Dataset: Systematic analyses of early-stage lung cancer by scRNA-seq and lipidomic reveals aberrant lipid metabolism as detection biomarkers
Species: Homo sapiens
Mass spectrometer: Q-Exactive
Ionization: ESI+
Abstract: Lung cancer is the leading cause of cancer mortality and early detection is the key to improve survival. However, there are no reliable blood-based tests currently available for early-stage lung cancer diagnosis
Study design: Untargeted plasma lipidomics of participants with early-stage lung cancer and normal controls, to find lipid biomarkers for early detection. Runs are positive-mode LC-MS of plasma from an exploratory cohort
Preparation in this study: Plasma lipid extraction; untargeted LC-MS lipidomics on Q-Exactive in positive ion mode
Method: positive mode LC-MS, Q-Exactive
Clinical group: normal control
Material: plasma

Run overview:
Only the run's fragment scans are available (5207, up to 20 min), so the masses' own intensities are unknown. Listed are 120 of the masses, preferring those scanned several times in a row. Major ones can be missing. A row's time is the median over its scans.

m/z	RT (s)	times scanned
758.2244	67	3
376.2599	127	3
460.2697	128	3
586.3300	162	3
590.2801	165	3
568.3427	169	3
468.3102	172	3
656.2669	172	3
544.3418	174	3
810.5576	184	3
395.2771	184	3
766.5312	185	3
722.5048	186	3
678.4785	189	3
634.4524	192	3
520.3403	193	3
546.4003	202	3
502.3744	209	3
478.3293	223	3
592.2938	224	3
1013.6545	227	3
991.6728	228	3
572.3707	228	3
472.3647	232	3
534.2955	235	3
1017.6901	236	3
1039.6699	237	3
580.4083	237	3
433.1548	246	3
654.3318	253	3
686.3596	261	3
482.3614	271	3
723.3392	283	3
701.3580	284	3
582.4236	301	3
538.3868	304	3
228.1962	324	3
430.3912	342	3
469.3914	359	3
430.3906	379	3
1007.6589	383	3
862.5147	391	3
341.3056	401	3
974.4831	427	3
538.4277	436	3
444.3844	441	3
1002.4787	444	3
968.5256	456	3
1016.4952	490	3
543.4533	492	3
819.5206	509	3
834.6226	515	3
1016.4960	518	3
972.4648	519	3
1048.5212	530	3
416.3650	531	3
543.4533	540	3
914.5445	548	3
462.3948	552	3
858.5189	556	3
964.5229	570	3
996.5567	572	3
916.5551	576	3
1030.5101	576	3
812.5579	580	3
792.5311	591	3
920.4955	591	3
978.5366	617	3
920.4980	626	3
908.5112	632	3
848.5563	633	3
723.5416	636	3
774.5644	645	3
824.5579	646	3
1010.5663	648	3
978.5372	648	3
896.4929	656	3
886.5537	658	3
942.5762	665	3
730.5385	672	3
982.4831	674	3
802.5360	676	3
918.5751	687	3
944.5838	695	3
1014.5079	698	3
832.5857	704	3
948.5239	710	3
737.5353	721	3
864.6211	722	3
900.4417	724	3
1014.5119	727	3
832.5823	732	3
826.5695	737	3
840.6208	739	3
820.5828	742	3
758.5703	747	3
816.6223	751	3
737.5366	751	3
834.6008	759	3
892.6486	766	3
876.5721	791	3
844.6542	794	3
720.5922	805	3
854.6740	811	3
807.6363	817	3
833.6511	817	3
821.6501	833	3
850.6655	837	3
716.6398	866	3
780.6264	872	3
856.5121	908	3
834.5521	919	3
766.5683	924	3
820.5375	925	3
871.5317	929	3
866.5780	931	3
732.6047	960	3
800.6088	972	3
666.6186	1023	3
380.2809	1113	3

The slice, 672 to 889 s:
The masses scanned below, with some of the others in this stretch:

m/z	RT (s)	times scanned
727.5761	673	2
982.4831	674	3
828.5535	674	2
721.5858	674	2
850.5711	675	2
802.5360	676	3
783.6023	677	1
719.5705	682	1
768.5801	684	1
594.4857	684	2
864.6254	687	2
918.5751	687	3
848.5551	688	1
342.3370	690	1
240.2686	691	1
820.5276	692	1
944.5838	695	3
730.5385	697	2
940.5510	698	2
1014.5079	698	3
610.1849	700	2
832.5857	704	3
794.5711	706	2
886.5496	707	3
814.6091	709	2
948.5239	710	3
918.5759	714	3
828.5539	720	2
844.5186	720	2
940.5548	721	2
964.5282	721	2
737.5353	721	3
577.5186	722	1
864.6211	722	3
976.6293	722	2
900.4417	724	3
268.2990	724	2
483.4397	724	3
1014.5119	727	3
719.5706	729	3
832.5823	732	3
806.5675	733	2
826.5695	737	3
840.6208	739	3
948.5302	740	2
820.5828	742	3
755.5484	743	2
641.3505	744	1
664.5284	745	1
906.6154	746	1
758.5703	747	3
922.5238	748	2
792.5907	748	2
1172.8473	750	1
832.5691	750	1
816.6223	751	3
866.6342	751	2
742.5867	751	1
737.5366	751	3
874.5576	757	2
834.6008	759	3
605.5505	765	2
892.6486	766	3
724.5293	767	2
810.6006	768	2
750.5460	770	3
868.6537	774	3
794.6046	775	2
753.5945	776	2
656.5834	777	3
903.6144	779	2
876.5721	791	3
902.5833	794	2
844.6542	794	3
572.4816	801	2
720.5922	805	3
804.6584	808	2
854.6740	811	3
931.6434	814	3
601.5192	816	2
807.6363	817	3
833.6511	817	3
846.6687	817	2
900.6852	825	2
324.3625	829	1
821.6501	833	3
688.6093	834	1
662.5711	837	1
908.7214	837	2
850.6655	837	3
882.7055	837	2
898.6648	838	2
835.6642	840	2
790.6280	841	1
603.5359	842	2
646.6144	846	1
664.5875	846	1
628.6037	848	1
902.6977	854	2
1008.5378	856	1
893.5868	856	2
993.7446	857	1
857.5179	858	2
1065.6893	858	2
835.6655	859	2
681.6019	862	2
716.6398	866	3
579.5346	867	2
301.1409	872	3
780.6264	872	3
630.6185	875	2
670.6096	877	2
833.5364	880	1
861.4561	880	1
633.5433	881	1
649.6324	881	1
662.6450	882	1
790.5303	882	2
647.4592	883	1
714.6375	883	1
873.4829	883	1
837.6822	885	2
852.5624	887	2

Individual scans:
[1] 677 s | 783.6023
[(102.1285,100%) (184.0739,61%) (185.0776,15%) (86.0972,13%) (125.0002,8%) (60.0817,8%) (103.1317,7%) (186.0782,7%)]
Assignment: Tentatively the lipid SM 39:4;O3 (C44H83N2O7P, [M+H]+).
Peak assignments: 60.0817 = C3H10N+ | 86.0972 = C5H12N+ | 102.1285 = C6H16N+

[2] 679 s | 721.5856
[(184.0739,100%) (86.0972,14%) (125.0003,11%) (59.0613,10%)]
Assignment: Tentatively the lipid SM 34:0;O3 (C39H81N2O7P, [M+H]+). This scan alone may not settle the call.
Peak assignments: 59.0613 = C2H7N2+ | 86.0972 = C5H12N+ | 125.0003 = C2H6O4P+

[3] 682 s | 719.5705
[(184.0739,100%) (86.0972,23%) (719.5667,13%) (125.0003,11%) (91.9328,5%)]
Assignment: Ion C39H80N2O7P+, likely [M+H]+ of C39H79N2O7P; structure open.
Peak assignments: 86.0972 = C5H12N+ | 719.5667 = C39H80N2O7P+ precursor

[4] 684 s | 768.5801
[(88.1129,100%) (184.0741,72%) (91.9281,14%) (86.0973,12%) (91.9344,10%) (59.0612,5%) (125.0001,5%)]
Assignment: Low-mass fragments fit 88.1129 C5H14N+, 86.0973 C5H12N+.

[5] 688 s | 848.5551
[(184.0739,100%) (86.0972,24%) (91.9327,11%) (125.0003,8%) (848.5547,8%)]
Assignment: Likely the lipid PC 38:4 (C46H84NO8P, [M+K]+). Another ion of the same compound would help confirm this.
Peak assignments: 86.0972 = C5H12N+ | 848.5547 = C46H84KNO8P+ precursor

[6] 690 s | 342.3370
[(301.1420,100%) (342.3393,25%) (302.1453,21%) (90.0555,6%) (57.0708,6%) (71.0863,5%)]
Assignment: Best ion formula, uncertain: C21H44NO2+. This spectrum alone may not be enough to confirm it. Some main peaks are unassigned, so the spectrum may be mixed.

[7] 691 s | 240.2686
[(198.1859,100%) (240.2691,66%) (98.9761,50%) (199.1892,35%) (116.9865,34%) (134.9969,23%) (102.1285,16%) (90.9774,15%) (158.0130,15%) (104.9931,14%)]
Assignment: Best ion formula, uncertain: C16H34N+. This spectrum alone may not be enough to confirm it. Some main peaks are unassigned, so the spectrum may be mixed.

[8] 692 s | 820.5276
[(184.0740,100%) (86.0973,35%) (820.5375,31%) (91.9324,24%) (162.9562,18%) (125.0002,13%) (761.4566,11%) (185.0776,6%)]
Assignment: Losses from the precursor: C3H9N to 761.4566. Low-mass fragments fit 86.0973 C5H12N+.

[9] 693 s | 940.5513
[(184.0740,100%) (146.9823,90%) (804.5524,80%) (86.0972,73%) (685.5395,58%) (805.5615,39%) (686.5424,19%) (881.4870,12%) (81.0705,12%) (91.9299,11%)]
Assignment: Losses from the precursor: C3H9N to 881.4870. Low-mass fragments fit 86.0972 C5H12N+, 81.0705 C6H9+.

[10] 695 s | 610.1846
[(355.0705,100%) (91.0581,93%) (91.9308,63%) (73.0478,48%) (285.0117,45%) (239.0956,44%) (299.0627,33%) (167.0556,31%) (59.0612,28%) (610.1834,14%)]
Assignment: Reads as siloxane background ion.

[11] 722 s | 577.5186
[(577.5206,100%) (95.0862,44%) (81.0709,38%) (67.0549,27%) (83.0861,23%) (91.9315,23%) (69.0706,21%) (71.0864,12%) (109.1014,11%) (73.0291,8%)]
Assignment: Best ion formula, uncertain: C37H69O4+.
Peak assignments: 67.0549 = C5H7+ | 69.0706 = C5H9+ | 71.0864 = C5H11+ | 73.0291 = C3H5O2+ | 81.0709 = C6H9+ | 83.0861 = C6H11+ | 95.0862 = C7H11+ | 109.1014 = C8H13+ | 577.5206 = C37H69O4+ precursor

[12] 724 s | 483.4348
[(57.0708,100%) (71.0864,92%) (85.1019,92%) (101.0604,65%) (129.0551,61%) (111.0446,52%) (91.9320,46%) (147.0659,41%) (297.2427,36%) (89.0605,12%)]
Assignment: Low-mass fragments fit 89.0605 C4H9O2+, 85.1019 C6H13+, 71.0864 C5H11+, 57.0708 C4H9+.

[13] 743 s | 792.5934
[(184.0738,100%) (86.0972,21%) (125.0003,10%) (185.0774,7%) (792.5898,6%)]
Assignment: Likely the lipid PC O-38:6 (C46H82NO7P, [M+H]+).
Peak assignments: 86.0972 = C5H12N+ | 125.0003 = C2H6O4P+ | 792.5898 = C46H83NO7P+ precursor

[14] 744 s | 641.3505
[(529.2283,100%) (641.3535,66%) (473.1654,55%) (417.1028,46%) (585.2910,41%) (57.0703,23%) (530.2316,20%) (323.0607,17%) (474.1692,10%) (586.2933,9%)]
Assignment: Losses from the precursor: C4H8 to 585.2910. Low-mass fragments fit 57.0703 C4H9+.

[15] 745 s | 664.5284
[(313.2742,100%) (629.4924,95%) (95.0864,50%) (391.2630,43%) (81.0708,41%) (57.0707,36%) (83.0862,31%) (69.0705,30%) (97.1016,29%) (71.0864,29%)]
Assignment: Best ion formula, uncertain: C43H70NO4+. Another ion of the same compound would help confirm this.
Peak assignments: 57.0707 = C4H9+ | 69.0705 = C5H9+ | 71.0864 = C5H11+ | 81.0708 = C6H9+ | 83.0862 = C6H11+ | 95.0864 = C7H11+ | 97.1016 = C7H13+ | 313.2742 = C19H37O3+ | 391.2630 = C27H35O2+ | 629.4924 = C43H65O3+ loss of H2O + NH3

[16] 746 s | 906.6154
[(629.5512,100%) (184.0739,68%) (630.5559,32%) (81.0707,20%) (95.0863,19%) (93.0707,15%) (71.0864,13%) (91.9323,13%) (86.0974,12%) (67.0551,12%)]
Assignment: The ion is C47H89NO13P+. This scan alone may not settle the call.
Peak assignments: 67.0551 = C5H7+ | 71.0864 = C5H11+ | 81.0707 = C6H9+ | 93.0707 = C7H9+ | 95.0863 = C7H11+

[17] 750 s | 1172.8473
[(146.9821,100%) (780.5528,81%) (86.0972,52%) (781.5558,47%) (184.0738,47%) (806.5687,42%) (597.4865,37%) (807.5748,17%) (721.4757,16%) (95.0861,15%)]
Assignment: Low-mass fragments fit 95.0861 C7H11+, 86.0972 C5H12N+.

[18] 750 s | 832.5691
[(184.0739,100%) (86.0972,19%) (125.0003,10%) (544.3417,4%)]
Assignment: Ion C44H83NO11P+, likely [M+H]+ of C44H82NO11P; structure open.
Ranked candidates for C44H82NO11P [M+H]+: p-isopgf2-pc, CCCCCCCCCCCCCCCC(=O)OCC(COP(=O)([O-])OCC[N+](C)(C)C)OC(=O)CCCC=CCC1C(O)CC(O)C1C=CC(O)CCCCC: 0.11 | CCCCCCCCCCCCCCCC(=O)OC(COC(=O)CCCCCCC1C(O)CC(=O)C1C=CC(O)CCCCC)COP(=O)([O-])OCC[N+](C)(C)C: 0.03 | none of these: 0.86
Peak assignments: 86.0972 = C5H12N+ | 125.0003 = C2H6O4P+ | 544.3417 = C28H51NO7P+

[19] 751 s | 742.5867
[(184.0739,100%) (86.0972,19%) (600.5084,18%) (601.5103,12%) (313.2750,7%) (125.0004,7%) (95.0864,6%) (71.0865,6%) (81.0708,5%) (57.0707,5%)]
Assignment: Tentatively the lipid SM 36:4;O2 (C41H77N2O6P, [M+NH4]+).
Peak assignments: 57.0707 = C4H9+ | 71.0865 = C5H11+ | 81.0708 = C6H9+ | 86.0972 = C5H12N+ | 95.0864 = C7H11+ | 125.0004 = C2H6O4P+ | 313.2750 = C19H37O3+

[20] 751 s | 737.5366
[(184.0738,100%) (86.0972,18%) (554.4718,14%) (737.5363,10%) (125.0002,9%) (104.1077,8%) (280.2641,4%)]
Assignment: Low-mass fragments fit 104.1077 C5H14NO+, 86.0972 C5H12N+.

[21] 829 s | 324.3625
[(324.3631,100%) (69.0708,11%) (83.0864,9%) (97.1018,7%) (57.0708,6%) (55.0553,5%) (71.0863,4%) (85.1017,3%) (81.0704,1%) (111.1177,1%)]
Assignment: The ion is C22H46N+.
Peak assignments: 55.0553 = C4H7+ | 57.0708 = C4H9+ | 69.0708 = C5H9+ | 71.0863 = C5H11+ | 81.0704 = C6H9+ | 83.0864 = C6H11+ | 85.1017 = C6H13+ | 97.1018 = C7H13+ | 111.1177 = C8H15+ | 324.3631 = C22H46N+ precursor

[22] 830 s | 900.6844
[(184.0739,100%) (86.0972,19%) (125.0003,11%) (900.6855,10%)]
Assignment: The ion is C54H95NO7P+.
Peak assignments: 86.0972 = C5H12N+ | 125.0003 = C2H6O4P+ | 900.6855 = C54H95NO7P+ precursor

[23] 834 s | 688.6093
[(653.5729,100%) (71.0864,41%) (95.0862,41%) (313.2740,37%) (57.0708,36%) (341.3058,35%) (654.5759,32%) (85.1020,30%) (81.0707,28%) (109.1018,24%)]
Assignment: Ion C40H82NO7+, likely [M+NH4]+ of C40H78O7; structure open.
Ranked candidates for C40H78O7 [M+NH4]+: CCCCCCCCCCCCCCCCCC(=O)OCC(O)COCC(O)COC(=O)CCCCCCCCCCCCCCC (in silico): 0.11 | CCCCCCCCCCCCCCCCCC(=O)OCC(COC(=O)CCCCCCCCCCCCCCC)OCC(O)CO: 0.08 | CCCCCCCCCCCCCCCCCC(=O)OCC(CO)OC(CO)COC(=O)CCCCCCCCCCCCCCC: 0.06 | none of these: 0.75
Peak assignments: 57.0708 = C4H9+ | 71.0864 = C5H11+ | 81.0707 = C6H9+ | 85.1020 = C6H13+ | 95.0862 = C7H11+ | 109.1018 = C8H13+ | 313.2740 = C19H37O3+ | 341.3058 = C21H41O3+ | 653.5729 = C40H77O6+ loss of H2O + NH3

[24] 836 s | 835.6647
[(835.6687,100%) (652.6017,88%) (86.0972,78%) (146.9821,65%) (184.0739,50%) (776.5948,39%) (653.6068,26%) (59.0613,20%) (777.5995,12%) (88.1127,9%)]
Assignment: The ion is C47H93N2NaO6P+.
Peak assignments: 59.0613 = C2H7N2+ | 86.0972 = C5H12N+ | 88.1127 = C5H14N+ | 776.5948 = C44H84NNaO6P+ loss of C3H9N | 835.6687 = C47H93N2NaO6P+ precursor

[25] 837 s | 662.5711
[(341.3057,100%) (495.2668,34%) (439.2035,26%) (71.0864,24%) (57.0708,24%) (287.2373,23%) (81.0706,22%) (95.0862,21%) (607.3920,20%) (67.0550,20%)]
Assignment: [M+NH4]+ of DG 18:0_20:4, C41H72O5 (rule-based lipid annotation).
Peak assignments: 57.0708 = C4H9+ | 67.0550 = C5H7+ | 71.0864 = C5H11+ | 81.0706 = C6H9+ | 95.0862 = C7H11+ | 287.2373 = C20H31O+ | 341.3057 = C21H41O3+

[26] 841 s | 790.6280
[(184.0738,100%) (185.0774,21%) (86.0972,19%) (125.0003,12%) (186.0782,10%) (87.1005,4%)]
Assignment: The ion is C44H89NO8P+.
Peak assignments: 86.0972 = C5H12N+ | 125.0003 = C2H6O4P+

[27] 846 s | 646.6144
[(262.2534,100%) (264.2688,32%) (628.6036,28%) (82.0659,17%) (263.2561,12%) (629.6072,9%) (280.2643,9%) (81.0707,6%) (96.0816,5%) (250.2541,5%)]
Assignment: ceramide; Cer 42:3;O2; C42H79NO3; [M+H]+.
Peak assignments: 81.0707 = C6H9+ | 82.0659 = C5H8N+ | 96.0816 = C6H10N+ | 250.2541 = C17H32N+ | 262.2534 = C18H32N+ | 264.2688 = C18H34N+ | 280.2643 = C18H34NO+ | 628.6036 = C42H78NO2+ loss of H2O

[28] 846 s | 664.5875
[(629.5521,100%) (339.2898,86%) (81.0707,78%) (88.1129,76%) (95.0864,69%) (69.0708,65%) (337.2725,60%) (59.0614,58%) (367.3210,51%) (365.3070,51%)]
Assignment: The ion is C41H78NO5+. Likely class: Glycerolipids.
Peak assignments: 69.0708 = C5H9+ | 81.0707 = C6H9+ | 95.0864 = C7H11+ | 339.2898 = C21H39O3+ | 365.3070 = C23H41O3+ | 367.3210 = C23H43O3+ | 629.5521 = C41H73O4+ loss of H2O + NH3

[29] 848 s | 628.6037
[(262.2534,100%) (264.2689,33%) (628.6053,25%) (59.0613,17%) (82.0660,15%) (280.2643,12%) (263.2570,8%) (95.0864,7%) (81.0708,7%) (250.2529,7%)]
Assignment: Comes out with scan 27, and the two masses fit one molecule, C42H79NO3, as [M+H]+ there and [M+H-H2O]+ here. So this ion is probably C42H78NO2+.
Peak assignments: 81.0708 = C6H9+ | 82.0660 = C5H8N+ | 95.0864 = C7H11+ | 250.2529 = C17H32N+ | 262.2534 = C18H32N+ | 264.2689 = C18H34N+ | 280.2643 = C18H34NO+ | 628.6053 = C42H78NO2+ precursor

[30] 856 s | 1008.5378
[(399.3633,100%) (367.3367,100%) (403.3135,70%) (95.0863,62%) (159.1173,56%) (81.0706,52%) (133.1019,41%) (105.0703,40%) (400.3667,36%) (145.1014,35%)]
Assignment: Low-mass fragments fit 133.1019 C10H13+, 105.0703 C8H9+, 95.0863 C7H11+, 81.0706 C6H9+.

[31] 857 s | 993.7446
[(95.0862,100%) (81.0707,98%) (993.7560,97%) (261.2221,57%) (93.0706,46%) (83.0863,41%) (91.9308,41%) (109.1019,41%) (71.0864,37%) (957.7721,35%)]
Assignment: Losses from the precursor: HCl to 957.7721. Low-mass fragments fit 109.1019 C8H13+, 95.0862 C7H11+, 93.0706 C7H9+, 83.0863 C6H11+, 81.0707 C6H9+, 71.0864 C5H11+.

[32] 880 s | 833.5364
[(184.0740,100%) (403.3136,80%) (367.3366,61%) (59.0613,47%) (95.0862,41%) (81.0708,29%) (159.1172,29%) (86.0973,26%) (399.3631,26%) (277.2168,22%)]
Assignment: Low-mass fragments fit 95.0862 C7H11+, 86.0973 C5H12N+, 81.0708 C6H9+, 59.0613 C2H7N2+.

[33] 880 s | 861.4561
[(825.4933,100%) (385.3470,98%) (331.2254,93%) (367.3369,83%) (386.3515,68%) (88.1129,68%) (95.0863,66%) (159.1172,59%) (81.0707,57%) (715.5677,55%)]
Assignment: Low-mass fragments fit 95.0863 C7H11+, 88.1129 C5H14N+, 81.0707 C6H9+.

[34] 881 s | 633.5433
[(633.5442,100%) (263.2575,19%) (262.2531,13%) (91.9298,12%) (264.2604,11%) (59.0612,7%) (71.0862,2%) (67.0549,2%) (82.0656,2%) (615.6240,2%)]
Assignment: Best ion formula, uncertain: C38H74NaO5+.

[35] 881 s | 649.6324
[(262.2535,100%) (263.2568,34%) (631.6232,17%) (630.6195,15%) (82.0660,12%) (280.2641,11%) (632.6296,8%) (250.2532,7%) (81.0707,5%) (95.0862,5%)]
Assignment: Likely the lipid Cer 42:2;O2 (C42H81NO3, [M+H]+). The selected precursor is its M+1 isotope peak.

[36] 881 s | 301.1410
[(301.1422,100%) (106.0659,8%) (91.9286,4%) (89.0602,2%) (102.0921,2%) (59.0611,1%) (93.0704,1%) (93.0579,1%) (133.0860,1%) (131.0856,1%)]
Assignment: Best ion formula, uncertain: C13H21N2O6+. This spectrum alone may not be enough to confirm it.
Peak assignments: 59.0611 = C2H7N2+ | 89.0602 = C4H9O2+ | 93.0704 = C7H9+ | 102.0921 = C5H12NO+ | 106.0659 = C7H8N+ | 131.0856 = C10H11+ | 133.0860 = C6H13O3+ | 301.1422 = C13H21N2O6+ precursor

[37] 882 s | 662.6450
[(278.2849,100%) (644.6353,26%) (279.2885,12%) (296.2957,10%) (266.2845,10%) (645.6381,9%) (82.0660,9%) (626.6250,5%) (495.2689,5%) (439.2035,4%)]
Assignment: Tentatively the lipid Cer 43:2;O2 (C43H83NO3, [M+H]+).
Peak assignments: 82.0660 = C5H8N+ | 266.2845 = C18H36N+ | 278.2849 = C19H36N+ | 296.2957 = C19H38NO+ | 626.6250 = C43H80NO+ loss of 2 H2O | 644.6353 = C43H82NO2+ loss of H2O

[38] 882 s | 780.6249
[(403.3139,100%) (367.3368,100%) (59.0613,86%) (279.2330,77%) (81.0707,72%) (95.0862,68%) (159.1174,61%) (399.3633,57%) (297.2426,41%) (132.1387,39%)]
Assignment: Best ion formula, uncertain: C42H86NO11+. This spectrum alone may not be enough to confirm it.
Peak assignments: 81.0707 = C6H9+ | 95.0862 = C7H11+ | 159.1174 = C12H15+ | 279.2330 = C18H31O2+ | 297.2426 = C18H33O3+ | 367.3368 = C27H43+ | 399.3633 = C28H47O+

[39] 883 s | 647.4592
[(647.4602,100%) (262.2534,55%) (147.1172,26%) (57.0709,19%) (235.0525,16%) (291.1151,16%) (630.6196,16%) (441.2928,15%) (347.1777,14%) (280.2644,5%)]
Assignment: Ion C42H64O3P+, likely [M+H]+ of C42H63O3P; structure open. Likely class: Benzene and substituted derivatives.
Peak assignments: 57.0709 = C4H9+ | 147.1172 = C11H15+ | 235.0525 = C12H12O3P+ | 291.1151 = C16H20O3P+ | 347.1777 = C20H28O3P+ | 647.4602 = C42H64O3P+ precursor

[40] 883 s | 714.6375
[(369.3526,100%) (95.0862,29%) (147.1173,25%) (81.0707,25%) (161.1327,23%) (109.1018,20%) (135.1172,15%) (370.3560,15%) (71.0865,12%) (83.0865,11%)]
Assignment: Best ion formula, uncertain: C46H84NO4+.
Peak assignments: 71.0865 = C5H11+ | 81.0707 = C6H9+ | 83.0865 = C6H11+ | 95.0862 = C7H11+ | 109.1018 = C8H13+ | 135.1172 = C10H15+ | 147.1173 = C11H15+ | 161.1327 = C12H17+ | 369.3526 = C27H45+

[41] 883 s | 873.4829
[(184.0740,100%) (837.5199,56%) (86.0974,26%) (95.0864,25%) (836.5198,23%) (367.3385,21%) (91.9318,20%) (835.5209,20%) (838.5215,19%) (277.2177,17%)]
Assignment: Low-mass fragments fit 95.0864 C7H11+, 86.0974 C5H12N+.

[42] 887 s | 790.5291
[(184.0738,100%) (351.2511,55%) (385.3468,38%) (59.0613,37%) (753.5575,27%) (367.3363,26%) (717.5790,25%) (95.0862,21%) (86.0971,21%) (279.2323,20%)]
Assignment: Best ion formula, uncertain: C41H77NO11P+. This scan alone may not settle the call.
Ranked candidates for C41H77NO11P [M+H]+: CCCCCCCCCCCCCCC(=O)OCC(COP(=O)(O)OCC[N+](C)(C)C)OC(=O)CC=CCC1C(O)CC(O)C1C=CC(O)CCCCC: 0.05 | CCCCCCCCCCCCCCC(=O)OC(COC(=O)CC=CCC1C(O)CC(O)C1C=CC(O)CCCCC)COP(=O)(O)OCC[N+](C)(C)C: 0.05 | CCCCCCCCCCCCCCCC(=O)OCC(COP(=O)(O)OCC[N+](C)(C)C)OC(=O)CCCCCCCC(C=CC=O)OC1CCCCO1: 0.03 | none of these: 0.87
Peak assignments: 86.0971 = C5H12N+ | 95.0862 = C7H11+ | 279.2323 = C18H31O2+ | 367.3363 = C27H43+ | 385.3468 = C27H45O+

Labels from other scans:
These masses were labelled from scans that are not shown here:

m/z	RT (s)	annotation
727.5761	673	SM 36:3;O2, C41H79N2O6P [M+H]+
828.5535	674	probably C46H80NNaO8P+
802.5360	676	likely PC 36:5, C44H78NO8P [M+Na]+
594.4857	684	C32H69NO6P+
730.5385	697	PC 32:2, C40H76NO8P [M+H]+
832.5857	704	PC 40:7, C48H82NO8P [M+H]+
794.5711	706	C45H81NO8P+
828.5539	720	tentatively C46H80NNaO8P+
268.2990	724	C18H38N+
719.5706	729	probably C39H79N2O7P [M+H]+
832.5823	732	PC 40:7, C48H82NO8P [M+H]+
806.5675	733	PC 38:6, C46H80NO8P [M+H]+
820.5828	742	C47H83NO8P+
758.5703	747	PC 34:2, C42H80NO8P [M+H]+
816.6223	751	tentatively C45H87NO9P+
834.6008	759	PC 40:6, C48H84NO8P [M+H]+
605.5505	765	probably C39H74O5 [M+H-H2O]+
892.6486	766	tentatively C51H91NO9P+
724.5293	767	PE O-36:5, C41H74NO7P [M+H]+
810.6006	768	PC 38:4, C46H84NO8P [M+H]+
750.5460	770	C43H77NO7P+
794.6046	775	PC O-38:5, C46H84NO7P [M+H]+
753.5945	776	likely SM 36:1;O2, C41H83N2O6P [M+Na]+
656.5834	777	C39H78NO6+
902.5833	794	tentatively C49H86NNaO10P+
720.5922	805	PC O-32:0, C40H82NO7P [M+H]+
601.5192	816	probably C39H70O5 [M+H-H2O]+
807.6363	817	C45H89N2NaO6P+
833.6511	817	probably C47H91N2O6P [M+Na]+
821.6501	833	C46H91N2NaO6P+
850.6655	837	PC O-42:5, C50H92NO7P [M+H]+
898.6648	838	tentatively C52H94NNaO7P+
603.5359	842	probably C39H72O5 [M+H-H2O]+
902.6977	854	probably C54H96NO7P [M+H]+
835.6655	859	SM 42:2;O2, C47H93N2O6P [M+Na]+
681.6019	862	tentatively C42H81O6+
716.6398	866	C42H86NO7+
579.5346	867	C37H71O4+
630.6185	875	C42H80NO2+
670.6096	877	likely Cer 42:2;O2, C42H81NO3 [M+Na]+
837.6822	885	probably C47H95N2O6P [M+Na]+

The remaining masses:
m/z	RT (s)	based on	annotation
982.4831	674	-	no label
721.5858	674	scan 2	tentatively SM 34:0;O3, C39H81N2O7P [M+H]+
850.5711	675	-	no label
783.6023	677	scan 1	tentatively SM 39:4;O3, C44H83N2O7P [M+H]+
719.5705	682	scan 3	probably C39H79N2O7P [M+H]+
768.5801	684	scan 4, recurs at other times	no label (perhaps background, or a peak's tail)
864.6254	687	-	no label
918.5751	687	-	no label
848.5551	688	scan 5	likely PC 38:4, C46H84NO8P [M+K]+
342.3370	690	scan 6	tentatively C21H44NO2+ (the spectrum may be mixed)
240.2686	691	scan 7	tentatively C16H34N+ (the spectrum may be mixed)
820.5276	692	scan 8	no label
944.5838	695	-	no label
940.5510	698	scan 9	no label
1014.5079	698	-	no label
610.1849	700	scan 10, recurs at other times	probably a siloxane background ion (perhaps background, or a peak's tail)
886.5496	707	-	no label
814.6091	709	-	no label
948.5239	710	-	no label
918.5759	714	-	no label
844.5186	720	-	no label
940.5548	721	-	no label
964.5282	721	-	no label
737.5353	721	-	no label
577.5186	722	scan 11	tentatively C37H69O4+
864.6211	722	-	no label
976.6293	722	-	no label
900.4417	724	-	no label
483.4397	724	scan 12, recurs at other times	no label (perhaps background, or a peak's tail)
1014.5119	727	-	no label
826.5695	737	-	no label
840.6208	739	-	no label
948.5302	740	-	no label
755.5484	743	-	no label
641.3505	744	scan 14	no label
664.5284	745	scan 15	tentatively C43H70NO4+
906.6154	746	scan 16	probably C47H89NO13P+
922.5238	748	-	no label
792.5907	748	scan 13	likely PC O-38:6, C46H82NO7P [M+H]+
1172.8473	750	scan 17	no label
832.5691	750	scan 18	probably C44H82NO11P [M+H]+
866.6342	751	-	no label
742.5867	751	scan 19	tentatively SM 36:4;O2, C41H77N2O6P [M+NH4]+
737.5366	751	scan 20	no label
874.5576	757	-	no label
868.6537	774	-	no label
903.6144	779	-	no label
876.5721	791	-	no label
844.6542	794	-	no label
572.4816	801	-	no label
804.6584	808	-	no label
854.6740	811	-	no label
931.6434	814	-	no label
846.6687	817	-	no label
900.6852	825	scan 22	C54H95NO7P+
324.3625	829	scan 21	C22H46N+
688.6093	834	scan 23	probably C40H78O7 [M+NH4]+
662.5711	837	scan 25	DG 18:0_20:4, C41H72O5 [M+NH4]+
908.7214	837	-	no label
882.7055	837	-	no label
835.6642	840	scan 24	C47H93N2NaO6P+
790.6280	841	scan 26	C44H89NO8P+
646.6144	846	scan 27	Cer 42:3;O2, C42H79NO3 [M+H]+
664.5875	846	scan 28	C41H78NO5+
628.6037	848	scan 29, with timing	probably [M+H-H2O]+ of the molecule that gives 646.6144 (Cer 42:3;O2)
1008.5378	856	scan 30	no label
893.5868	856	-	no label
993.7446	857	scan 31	no label
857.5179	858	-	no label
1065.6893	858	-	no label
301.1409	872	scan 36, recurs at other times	tentatively C13H21N2O6+ (perhaps background, or a peak's tail)
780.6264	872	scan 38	tentatively C42H86NO11+
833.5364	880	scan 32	no label
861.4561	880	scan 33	no label
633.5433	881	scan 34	tentatively C38H74NaO5+
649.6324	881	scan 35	perhaps an isotope peak of C42H82NO3+
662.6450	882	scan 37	tentatively Cer 43:2;O2, C43H83NO3 [M+H]+
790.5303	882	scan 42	tentatively C41H77NO11P+
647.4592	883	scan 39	probably C42H63O3P [M+H]+
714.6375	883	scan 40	tentatively C46H84NO4+
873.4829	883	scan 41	no label
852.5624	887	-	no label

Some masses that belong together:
- At 846 s, 2 masses probably come from one molecule, Cer 42:3;O2 (C42H79NO3): 646.6144 [M+H]+ and 628.6037 [M+H-H2O]+.